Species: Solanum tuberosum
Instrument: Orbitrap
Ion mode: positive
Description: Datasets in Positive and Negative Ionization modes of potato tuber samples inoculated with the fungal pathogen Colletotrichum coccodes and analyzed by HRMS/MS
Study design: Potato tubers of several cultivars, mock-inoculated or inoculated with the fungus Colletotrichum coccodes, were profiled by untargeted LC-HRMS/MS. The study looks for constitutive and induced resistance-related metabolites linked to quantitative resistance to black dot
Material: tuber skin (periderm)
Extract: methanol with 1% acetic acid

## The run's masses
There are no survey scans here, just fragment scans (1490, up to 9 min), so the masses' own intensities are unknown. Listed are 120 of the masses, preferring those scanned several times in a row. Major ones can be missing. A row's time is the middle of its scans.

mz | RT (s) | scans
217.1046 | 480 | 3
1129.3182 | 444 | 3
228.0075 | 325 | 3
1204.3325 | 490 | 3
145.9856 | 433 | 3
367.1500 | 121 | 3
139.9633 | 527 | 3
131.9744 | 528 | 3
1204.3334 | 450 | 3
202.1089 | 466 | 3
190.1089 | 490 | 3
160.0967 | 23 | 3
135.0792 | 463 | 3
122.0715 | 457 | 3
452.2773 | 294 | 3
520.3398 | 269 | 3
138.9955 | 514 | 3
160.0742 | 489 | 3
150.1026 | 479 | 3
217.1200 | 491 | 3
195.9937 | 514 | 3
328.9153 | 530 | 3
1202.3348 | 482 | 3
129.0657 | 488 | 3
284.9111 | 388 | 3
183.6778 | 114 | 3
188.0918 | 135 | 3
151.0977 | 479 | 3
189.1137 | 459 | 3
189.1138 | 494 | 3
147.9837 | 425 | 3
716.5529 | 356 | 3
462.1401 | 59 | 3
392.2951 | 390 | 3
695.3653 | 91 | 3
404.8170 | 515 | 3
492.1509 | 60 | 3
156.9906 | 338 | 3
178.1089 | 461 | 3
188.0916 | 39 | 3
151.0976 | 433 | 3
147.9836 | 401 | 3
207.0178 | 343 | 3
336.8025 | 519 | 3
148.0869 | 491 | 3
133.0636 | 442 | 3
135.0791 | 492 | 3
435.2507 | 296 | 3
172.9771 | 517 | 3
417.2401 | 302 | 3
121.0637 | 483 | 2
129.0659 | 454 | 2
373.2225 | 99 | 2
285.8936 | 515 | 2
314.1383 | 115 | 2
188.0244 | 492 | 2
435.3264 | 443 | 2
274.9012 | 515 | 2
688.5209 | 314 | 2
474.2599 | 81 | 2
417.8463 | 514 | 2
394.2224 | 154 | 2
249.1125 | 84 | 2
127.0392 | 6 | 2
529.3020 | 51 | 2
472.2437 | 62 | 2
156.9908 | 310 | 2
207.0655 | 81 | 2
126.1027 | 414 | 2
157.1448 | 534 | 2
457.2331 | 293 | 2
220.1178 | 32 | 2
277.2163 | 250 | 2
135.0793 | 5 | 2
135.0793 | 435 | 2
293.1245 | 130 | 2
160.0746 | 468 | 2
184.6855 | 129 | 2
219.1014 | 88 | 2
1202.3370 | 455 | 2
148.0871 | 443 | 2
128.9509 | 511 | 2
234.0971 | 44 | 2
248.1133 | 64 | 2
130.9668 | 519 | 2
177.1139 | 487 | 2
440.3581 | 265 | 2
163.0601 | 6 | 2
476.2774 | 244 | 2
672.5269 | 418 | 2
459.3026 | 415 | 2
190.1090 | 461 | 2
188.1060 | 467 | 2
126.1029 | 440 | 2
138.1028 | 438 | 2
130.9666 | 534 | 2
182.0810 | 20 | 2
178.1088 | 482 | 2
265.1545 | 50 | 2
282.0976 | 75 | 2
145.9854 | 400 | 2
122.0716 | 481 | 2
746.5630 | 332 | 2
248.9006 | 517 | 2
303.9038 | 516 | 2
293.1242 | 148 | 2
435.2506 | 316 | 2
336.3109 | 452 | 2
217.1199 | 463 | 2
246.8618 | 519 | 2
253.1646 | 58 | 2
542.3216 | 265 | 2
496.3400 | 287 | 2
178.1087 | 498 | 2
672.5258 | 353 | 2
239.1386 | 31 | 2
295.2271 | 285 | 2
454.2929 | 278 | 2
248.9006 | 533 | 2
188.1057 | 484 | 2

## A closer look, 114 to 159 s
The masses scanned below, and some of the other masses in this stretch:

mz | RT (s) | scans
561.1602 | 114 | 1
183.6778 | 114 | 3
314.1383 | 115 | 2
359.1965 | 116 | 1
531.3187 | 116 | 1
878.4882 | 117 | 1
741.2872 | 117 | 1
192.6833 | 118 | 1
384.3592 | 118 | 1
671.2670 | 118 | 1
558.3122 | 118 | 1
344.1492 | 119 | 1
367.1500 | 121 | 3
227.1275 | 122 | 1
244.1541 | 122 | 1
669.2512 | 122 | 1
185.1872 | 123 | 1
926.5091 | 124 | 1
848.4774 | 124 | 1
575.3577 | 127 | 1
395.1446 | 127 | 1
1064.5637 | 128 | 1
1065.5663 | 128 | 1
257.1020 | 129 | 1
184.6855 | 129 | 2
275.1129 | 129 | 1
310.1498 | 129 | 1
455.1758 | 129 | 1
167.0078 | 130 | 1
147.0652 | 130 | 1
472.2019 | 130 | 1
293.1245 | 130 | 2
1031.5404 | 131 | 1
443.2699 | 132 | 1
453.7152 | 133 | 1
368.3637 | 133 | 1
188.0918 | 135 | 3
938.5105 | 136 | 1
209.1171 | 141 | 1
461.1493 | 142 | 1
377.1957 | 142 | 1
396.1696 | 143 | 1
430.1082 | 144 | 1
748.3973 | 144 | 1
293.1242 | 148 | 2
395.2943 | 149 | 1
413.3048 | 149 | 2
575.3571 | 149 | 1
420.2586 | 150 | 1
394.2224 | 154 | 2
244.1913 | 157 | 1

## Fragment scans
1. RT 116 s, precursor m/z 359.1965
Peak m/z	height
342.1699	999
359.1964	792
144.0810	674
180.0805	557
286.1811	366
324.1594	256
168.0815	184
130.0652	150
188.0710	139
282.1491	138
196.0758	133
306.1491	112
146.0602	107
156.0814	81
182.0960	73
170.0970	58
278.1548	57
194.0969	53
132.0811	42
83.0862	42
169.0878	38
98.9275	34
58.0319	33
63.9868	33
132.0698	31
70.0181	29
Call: Likely formula C20H26N2O4 ([M+H]+, ion C20H27N2O4+).
Peak assignments: m/z 83.0862 C6H11+; m/z 130.0652 C9H8N+; m/z 132.0811 C9H10N+; m/z 144.0810 C10H10N+; m/z 146.0602 C9H8NO+; m/z 156.0814 C11H10N+; m/z 168.0815 C12H10N+; m/z 170.0970 C12H12N+; m/z 180.0805 C13H10N+; m/z 182.0960 C13H12N+; m/z 188.0710 C11H10NO2+; m/z 194.0969 C14H12N+; m/z 196.0758 C13H10NO+; m/z 278.1548 C19H20NO+; m/z 282.1491 C18H20NO2+ (loss of C2H7NO2); m/z 286.1811 C18H24NO2+ (loss of C2H3NO2); m/z 306.1491 C20H20NO2+ (loss of 2 H2O + NH3); m/z 324.1594 C20H22NO3+ (loss of H2O + NH3); m/z 342.1699 C20H24NO4+ (loss of NH3); m/z 359.1964 precursor
Chance of each structure for C20H26N2O4 [M+H]+: O=C(O)CCCCCCCC1NC(C(=O)O)Cc2c1[nH]c1ccccc21 (in silico): 17%; something else: 83%

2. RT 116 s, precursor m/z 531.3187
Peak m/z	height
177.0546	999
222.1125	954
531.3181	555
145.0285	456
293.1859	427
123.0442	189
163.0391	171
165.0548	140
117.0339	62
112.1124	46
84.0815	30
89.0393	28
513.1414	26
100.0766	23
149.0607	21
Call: [M+H]+ of C28H42N4O6; best candidate, uncertain: Kukoamine A, O=C(CCc1ccc(O)c(O)c1)NCCCNCCCCNCCCNC(=O)CCc1ccc(O)c(O)c1. Likely class: Phenols.
Peak assignments: m/z 112.1124 C7H14N+; m/z 117.0339 C8H5O+; m/z 123.0442 C7H7O2+; m/z 145.0285 C9H5O2+; m/z 163.0391 C9H7O3+; m/z 165.0548 C9H9O3+; m/z 177.0546 C10H9O3+; m/z 222.1125 C12H16NO3+; m/z 293.1859 C16H25N2O3+; m/z 531.3181 precursor
Chance of each structure for C28H42N4O6 [M+H]+: Kukoamine A, O=C(CCc1ccc(O)c(O)c1)NCCCNCCCCNCCCNC(=O)CCc1ccc(O)c(O)c1: 60%; Kukoamine B, NCCCN(CCCCNCCCNC(=O)CCc1ccc(O)c(O)c1)C(=O)CCc1ccc(O)c(O)c1: 30%; Kukoamine C, NCCCN(CCCCN(CCCN)C(=O)CCc1ccc(O)c(O)c1)C(=O)CCc1ccc(O)c(O)c1: 4%; something else: 6%

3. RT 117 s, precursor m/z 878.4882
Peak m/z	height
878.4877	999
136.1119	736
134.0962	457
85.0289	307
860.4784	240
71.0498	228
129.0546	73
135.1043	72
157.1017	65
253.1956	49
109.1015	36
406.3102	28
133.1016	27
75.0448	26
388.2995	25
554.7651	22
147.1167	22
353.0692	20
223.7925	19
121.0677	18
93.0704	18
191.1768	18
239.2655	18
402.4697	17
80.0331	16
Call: Mass differences fit H2O to 860.4784. Small ions: 157.1017 C12H13+, 136.1119 C9H14N+, 134.0962 C9H12N+, 85.0289 C4H5O2+, 71.0498 C4H7O+. Formula: undetermined. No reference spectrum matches.

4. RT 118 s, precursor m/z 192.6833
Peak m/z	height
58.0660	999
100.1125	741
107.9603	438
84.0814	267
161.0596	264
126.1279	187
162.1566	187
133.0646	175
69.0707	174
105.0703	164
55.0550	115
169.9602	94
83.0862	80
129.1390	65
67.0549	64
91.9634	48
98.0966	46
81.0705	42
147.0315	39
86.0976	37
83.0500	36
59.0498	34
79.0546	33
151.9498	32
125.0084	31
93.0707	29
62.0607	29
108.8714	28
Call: Formula: undetermined. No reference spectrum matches.

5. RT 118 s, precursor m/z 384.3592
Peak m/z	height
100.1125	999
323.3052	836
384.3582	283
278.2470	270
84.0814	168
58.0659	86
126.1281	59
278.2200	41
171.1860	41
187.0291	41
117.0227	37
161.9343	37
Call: Ion formula probably C22H46N3O2+.
Peak assignments: m/z 58.0659 C3H8N+; m/z 84.0814 C5H10N+; m/z 100.1125 C6H14N+; m/z 126.1281 C8H16N+; m/z 171.1860 C10H23N2+; m/z 323.3052 C20H39N2O+ (loss of C2H7NO); m/z 384.3582 precursor

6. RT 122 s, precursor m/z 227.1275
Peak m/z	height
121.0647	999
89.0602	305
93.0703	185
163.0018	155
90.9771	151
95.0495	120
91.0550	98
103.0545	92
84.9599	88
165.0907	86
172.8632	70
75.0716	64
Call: [M+H]+ of C12H18O4, probably 2-[2-(2-phenoxyethoxy)ethoxy]ethanol, OCCOCCOCCOc1ccccc1.
Peak assignments: m/z 89.0602 C4H9O2+; m/z 91.0550 C7H7+; m/z 93.0703 C7H9+; m/z 95.0495 C6H7O+; m/z 103.0545 C8H7+; m/z 121.0647 C8H9O+; m/z 165.0907 C10H13O2+ (loss of C2H6O2)
Chance of each structure for C12H18O4 [M+H]+: 2-[2-(2-phenoxyethoxy)ethoxy]ethanol, OCCOCCOCCOc1ccccc1: 74%; something else: 26%

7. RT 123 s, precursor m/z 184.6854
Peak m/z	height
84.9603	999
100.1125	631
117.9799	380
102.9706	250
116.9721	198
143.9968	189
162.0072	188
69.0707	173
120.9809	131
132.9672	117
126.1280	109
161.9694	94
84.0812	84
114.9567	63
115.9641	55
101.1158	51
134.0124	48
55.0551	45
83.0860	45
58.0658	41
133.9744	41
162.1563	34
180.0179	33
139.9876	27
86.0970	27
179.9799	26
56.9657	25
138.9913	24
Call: Formula: undetermined. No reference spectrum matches.

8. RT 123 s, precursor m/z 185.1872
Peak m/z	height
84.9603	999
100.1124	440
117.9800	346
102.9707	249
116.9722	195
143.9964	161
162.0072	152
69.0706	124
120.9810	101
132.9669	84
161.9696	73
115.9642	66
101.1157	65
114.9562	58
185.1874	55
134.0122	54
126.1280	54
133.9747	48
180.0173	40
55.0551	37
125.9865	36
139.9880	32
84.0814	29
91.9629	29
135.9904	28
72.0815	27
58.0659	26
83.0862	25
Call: Small ions: 126.1280 C8H16N+. Formula: undetermined. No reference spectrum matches.

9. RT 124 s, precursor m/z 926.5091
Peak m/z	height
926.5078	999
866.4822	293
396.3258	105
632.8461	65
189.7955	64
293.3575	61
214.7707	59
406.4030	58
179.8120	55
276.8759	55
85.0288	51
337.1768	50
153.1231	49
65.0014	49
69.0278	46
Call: Ion formula probably C47H76NO17+. A better scan would help confirm this.

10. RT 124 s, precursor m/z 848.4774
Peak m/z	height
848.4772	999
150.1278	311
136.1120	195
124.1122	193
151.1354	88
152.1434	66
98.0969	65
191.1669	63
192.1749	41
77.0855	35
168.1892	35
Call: Small ions: 152.1434 C10H18N+, 150.1278 C10H16N+, 136.1120 C9H14N+, 124.1122 C8H14N+, 98.0969 C6H12N+. Formula: undetermined. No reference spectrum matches.

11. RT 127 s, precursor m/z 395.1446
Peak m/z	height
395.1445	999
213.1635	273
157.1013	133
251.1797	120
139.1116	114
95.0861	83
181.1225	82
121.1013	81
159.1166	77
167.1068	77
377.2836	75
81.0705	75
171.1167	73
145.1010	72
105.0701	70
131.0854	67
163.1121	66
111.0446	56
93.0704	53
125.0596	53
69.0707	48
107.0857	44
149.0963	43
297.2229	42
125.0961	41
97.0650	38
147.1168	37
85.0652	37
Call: Small ions: 171.1167 C13H15+, 159.1166 C12H15+, 157.1013 C12H13+, 147.1168 C11H15+, 145.1010 C11H13+, 131.0854 C10H11+, 121.1013 C9H13+, 111.0446 C6H7O2+, 107.0857 C8H11+, 105.0701 C8H9+, 95.0861 C7H11+, 93.0704 C7H9+, 85.0652 C5H9O+, 81.0705 C6H9+, 69.0707 C5H9+. Formula: undetermined. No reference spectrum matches.

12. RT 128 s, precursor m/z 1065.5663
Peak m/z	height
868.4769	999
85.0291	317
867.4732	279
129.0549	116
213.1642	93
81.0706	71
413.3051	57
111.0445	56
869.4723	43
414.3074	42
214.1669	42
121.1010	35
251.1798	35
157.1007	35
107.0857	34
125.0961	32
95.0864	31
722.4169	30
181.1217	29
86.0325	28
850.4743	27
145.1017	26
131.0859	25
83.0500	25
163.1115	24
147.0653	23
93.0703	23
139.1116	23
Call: Composition C51H86NO22+; not identified further. The selected precursor is its M+1 isotope peak.

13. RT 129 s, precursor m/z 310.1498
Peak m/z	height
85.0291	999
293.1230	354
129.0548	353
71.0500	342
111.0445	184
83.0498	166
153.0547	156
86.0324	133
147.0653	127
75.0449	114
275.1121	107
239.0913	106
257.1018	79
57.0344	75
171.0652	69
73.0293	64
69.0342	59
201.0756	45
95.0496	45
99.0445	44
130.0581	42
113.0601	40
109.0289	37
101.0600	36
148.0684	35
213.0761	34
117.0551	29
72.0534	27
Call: Mass differences fit NH3 to 293.1230, H2O + NH3 to 275.1121. Formula candidates: C12H24NO8+, score 0.83. The first would be C12H20O8 as [M+NH4]+. Under C12H24NO8+: peaks explained: 293.1230 C12H21O8+, 275.1121 C12H19O7+, 257.1018 C12H17O6+, 239.0913 C12H15O5+, 201.0756 C9H13O5+, 153.0547 C8H9O3+, 147.0653 C6H11O4+, 129.0548 C6H9O3+, 113.0601 C6H9O2+, 111.0445 C6H7O2+, 99.0445 C5H7O2+, 95.0496 C6H7O+, 85.0291 C4H5O2+, 83.0498 C5H7O+, 75.0449 C3H7O2+, 73.0293 C3H5O2+, 71.0500 C4H7O+, 69.0342 C4H5O+, 57.0344 C3H5O+. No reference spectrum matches.

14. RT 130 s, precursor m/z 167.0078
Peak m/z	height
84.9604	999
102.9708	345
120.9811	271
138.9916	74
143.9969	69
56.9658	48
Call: Likely inorganic or metal-containing ion.

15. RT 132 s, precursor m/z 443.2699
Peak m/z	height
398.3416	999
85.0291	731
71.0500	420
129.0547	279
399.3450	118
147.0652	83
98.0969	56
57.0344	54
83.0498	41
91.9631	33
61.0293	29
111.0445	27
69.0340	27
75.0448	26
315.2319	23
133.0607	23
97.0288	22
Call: Small ions: 98.0969 C6H12N+, 85.0291 C4H5O2+, 71.0500 C4H7O+, 57.0344 C3H5O+. Formula: undetermined. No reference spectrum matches.

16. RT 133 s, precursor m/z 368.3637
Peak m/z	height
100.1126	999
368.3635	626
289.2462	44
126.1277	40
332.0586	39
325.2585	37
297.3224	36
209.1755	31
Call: Ion formula probably C22H46N3O+. A better scan would help confirm this.
Peak assignments: m/z 100.1126 C6H14N+; m/z 126.1277 C8H16N+; m/z 368.3635 precursor
Chance of each structure for C22H45N3O [M+H]+: C=CCCCCCCCC(=O)N(CCCCN(C)C)CCCCN(C)C (in silico): 13%; something else: 87%

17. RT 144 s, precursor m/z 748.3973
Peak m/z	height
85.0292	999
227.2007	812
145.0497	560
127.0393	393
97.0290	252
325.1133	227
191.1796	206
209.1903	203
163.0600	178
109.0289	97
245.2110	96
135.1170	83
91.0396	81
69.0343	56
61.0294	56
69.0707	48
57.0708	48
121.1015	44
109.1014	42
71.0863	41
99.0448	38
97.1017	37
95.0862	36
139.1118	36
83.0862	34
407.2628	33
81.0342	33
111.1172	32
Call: Likely formula C32H58O18 ([M+NH4]+, ion C32H62NO18+).
Peak assignments: m/z 57.0708 C4H9+; m/z 61.0294 C2H5O2+; m/z 69.0343 C4H5O+; m/z 69.0707 C5H9+; m/z 71.0863 C5H11+; m/z 85.0292 C4H5O2+; m/z 91.0396 C3H7O3+; m/z 97.0290 C5H5O2+; m/z 109.0289 C6H5O2+; m/z 109.1014 C8H13+; m/z 121.1015 C9H13+; m/z 127.0393 C6H7O3+; m/z 135.1170 C10H15+; m/z 145.0497 C6H9O4+; m/z 163.0600 C6H11O5+; m/z 191.1796 C14H23+; m/z 209.1903 C14H25O+; m/z 227.2007 C14H27O2+; m/z 245.2110 C14H29O3+; m/z 325.1133 C12H21O10+

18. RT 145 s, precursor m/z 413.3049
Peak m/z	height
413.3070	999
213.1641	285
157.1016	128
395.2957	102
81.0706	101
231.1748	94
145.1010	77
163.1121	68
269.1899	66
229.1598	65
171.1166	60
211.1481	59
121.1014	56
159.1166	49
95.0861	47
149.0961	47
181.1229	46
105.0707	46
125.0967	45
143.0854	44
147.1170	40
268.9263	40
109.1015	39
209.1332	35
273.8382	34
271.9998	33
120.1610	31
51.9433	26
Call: Composition C27H41O3+; not identified further.
Peak assignments: m/z 81.0706 C6H9+; m/z 95.0861 C7H11+; m/z 105.0707 C8H9+; m/z 109.1015 C8H13+; m/z 121.1014 C9H13+; m/z 125.0967 C8H13O+; m/z 143.0854 C11H11+; m/z 145.1010 C11H13+; m/z 147.1170 C11H15+; m/z 149.0961 C10H13O+; m/z 157.1016 C12H13+; m/z 159.1166 C12H15+; m/z 163.1121 C11H15O+; m/z 171.1166 C13H15+; m/z 181.1229 C11H17O2+; m/z 209.1332 C16H17+; m/z 211.1481 C16H19+; m/z 213.1641 C16H21+; m/z 229.1598 C16H21O+; m/z 231.1748 C16H23O+; m/z 269.1899 C19H25O+; m/z 395.2957 C27H39O2+ (loss of H2O); m/z 413.3070 precursor

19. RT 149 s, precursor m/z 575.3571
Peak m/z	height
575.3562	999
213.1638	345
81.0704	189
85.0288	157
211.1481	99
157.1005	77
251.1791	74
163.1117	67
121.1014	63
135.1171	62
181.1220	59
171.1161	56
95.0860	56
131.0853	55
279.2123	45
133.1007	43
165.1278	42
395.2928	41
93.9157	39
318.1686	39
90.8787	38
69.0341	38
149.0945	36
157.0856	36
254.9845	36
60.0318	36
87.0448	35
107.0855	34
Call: Composition C33H51O8+; not identified further.
Peak assignments: m/z 69.0341 C4H5O+; m/z 81.0704 C6H9+; m/z 85.0288 C4H5O2+; m/z 87.0448 C4H7O2+; m/z 95.0860 C7H11+; m/z 107.0855 C8H11+; m/z 121.1014 C9H13+; m/z 131.0853 C10H11+; m/z 133.1007 C10H13+; m/z 135.1171 C10H15+; m/z 157.0856 C8H13O3+; m/z 157.1005 C12H13+; m/z 163.1117 C11H15O+; m/z 165.1278 C11H17O+; m/z 171.1161 C13H15+; m/z 181.1220 C11H17O2+; m/z 211.1481 C16H19+; m/z 213.1638 C16H21+; m/z 251.1791 C19H23+; m/z 279.2123 C21H27+; m/z 575.3562 precursor
Chance of each structure: floribundasaponin A, CC1CCC2(OC1)OC1CC3C4CC=C5CC(OC6OC(CO)C(O)C(O)C6O)CCC5(C)C4CCC3(C)C1(O)C2C as [M+H-H2O]+: 7%; CC1=C(CCC(C)COC2OC(CO)C(O)C(O)C2O)OC2CC3C4CCC5=CC(=O)CCC5(C)C4CCC3(C)C12 as [M+H]+: 3%; CC1CCC2(OC1)OC1C=C3C4CC=C5CC(OC6OC(CO)C(O)C(O)C6O)CCC5(C)C4CCC3(C)C1C2C as [M+H]+ (in silico): 3%; something else: 87%

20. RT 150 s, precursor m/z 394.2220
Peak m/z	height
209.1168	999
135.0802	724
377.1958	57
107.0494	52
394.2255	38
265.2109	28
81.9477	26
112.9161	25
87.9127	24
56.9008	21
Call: Bisphenol A bis(2,3-dihydroxypropyl) ether, CC(C)(c1ccc(OCC(O)CO)cc1)c1ccc(OCC(O)CO)cc1; C21H28O6, [M+NH4]+. No standard was run.
Peak assignments: m/z 107.0494 C7H7O+; m/z 135.0802 C9H11O+; m/z 209.1168 C12H17O3+; m/z 377.1958 C21H29O6+ (loss of NH3); m/z 394.2255 precursor
Chance of each structure for C21H28O6 [M+NH4]+: Bisphenol A bis(2,3-dihydroxypropyl) ether, CC(C)(c1ccc(OCC(O)CO)cc1)c1ccc(OCC(O)CO)cc1: 93%; something else: 7%

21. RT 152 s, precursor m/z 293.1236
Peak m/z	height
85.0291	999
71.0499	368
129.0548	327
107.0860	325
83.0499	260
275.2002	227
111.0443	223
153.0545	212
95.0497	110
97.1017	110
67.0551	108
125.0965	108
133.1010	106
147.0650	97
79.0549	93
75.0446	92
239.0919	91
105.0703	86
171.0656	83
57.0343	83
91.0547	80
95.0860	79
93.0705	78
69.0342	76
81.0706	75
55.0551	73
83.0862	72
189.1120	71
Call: Composition C12H21O8+; not identified further.
Peak assignments: m/z 55.0551 C4H7+; m/z 57.0343 C3H5O+; m/z 67.0551 C5H7+; m/z 69.0342 C4H5O+; m/z 71.0499 C4H7O+; m/z 75.0446 C3H7O2+; m/z 79.0549 C6H7+; m/z 81.0706 C6H9+; m/z 83.0499 C5H7O+; m/z 83.0862 C6H11+; m/z 85.0291 C4H5O2+; m/z 91.0547 C7H7+; m/z 93.0705 C7H9+; m/z 95.0497 C6H7O+; m/z 95.0860 C7H11+; m/z 97.1017 C7H13+; m/z 105.0703 C8H9+; m/z 107.0860 C8H11+; m/z 111.0443 C6H7O2+; m/z 125.0965 C8H13O+; m/z 129.0548 C6H9O3+; m/z 133.1010 C10H13+; m/z 147.0650 C6H11O4+; m/z 153.0545 C8H9O3+; m/z 171.0656 C8H11O4+; m/z 189.1120 C9H17O4+; m/z 239.0919 C12H15O5+ (loss of 3 H2O)

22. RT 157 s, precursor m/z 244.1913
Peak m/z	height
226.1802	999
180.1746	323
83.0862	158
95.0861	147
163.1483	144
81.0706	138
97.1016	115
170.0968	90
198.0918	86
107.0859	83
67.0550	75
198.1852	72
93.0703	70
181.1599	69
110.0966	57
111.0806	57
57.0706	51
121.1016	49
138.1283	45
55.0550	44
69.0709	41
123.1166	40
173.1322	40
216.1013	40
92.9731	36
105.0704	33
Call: Likely formula C13H25NO3 ([M+H]+, ion C13H26NO3+).
Peak assignments: m/z 55.0550 C4H7+; m/z 57.0706 C4H9+; m/z 67.0550 C5H7+; m/z 69.0709 C5H9+; m/z 81.0706 C6H9+; m/z 83.0862 C6H11+; m/z 93.0703 C7H9+; m/z 95.0861 C7H11+; m/z 97.1016 C7H13+; m/z 107.0859 C8H11+; m/z 110.0966 C7H12N+; m/z 111.0806 C7H11O+; m/z 121.1016 C9H13+; m/z 138.1283 C9H16N+; m/z 163.1483 C12H19+; m/z 180.1746 C12H22N+ (loss of CH2O2 + H2O); m/z 181.1599 C12H21O+ (loss of CH5NO2); m/z 198.1852 C12H24NO+ (loss of CH2O2); m/z 226.1802 C13H24NO2+ (loss of H2O)
Chance of each structure for C13H25NO3 [M+H]+: 13-amino-13-oxotridecanoic acid, NC(=O)CCCCCCCCCCCC(=O)O (in silico): 21%; something else: 79%

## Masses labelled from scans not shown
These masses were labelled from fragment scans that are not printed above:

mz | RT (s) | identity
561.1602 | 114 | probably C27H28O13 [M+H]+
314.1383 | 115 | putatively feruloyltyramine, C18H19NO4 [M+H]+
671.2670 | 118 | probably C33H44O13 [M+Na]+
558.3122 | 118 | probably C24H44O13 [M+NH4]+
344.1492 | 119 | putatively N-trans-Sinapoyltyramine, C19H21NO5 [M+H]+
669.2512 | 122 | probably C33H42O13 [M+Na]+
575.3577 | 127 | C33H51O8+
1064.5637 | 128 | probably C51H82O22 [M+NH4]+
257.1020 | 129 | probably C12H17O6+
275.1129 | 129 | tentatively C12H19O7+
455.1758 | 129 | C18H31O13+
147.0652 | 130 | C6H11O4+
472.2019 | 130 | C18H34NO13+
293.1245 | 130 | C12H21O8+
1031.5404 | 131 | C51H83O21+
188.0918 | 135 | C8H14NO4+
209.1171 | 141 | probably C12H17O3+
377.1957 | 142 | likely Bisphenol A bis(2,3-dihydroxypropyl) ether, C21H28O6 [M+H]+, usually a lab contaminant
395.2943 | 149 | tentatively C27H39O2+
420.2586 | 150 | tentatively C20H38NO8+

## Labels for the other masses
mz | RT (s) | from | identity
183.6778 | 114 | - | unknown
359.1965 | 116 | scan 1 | probably C20H26N2O4 [M+H]+
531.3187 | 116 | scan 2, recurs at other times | tentatively Kukoamine A, C28H42N4O6 [M+H]+ (perhaps background, or a peak's tail)
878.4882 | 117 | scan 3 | unknown
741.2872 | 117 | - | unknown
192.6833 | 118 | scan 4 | unknown
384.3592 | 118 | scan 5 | tentatively C22H46N3O2+
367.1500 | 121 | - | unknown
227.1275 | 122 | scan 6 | likely 2-[2-(2-phenoxyethoxy)ethoxy]ethanol, C12H18O4 [M+H]+, usually a lab contaminant
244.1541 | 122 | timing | probably [M+NH4]+ of the molecule that gives 227.1275 (likely 2-[2-(2-phenoxyethoxy)ethoxy]ethanol), usually a lab contaminant
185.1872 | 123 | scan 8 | unknown
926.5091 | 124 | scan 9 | tentatively C47H76NO17+
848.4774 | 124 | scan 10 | unknown
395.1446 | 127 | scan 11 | unknown
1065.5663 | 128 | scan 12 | perhaps an isotope peak of C51H86NO22+
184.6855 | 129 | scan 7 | unknown
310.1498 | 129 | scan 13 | unknown
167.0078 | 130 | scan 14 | probably an inorganic or metal-containing ion
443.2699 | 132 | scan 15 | unknown
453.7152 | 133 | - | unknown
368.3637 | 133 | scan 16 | tentatively C22H46N3O+
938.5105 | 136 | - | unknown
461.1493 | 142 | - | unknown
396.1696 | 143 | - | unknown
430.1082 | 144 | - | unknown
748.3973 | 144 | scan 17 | probably C32H58O18 [M+NH4]+
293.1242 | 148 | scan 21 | C12H21O8+
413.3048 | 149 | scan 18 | C27H41O3+
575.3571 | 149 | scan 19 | C33H51O8+
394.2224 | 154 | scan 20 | Bisphenol A bis(2,3-dihydroxypropyl) ether, C21H28O6 [M+NH4]+, usually a lab contaminant
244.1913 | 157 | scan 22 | probably C13H25NO3 [M+H]+

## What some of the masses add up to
- At 122 s, 2 masses probably come from one molecule, likely 2-[2-(2-phenoxyethoxy)ethoxy]ethanol (C12H18O4), usually a lab contaminant: 227.1275 [M+H]+ and 244.1541 [M+NH4]+.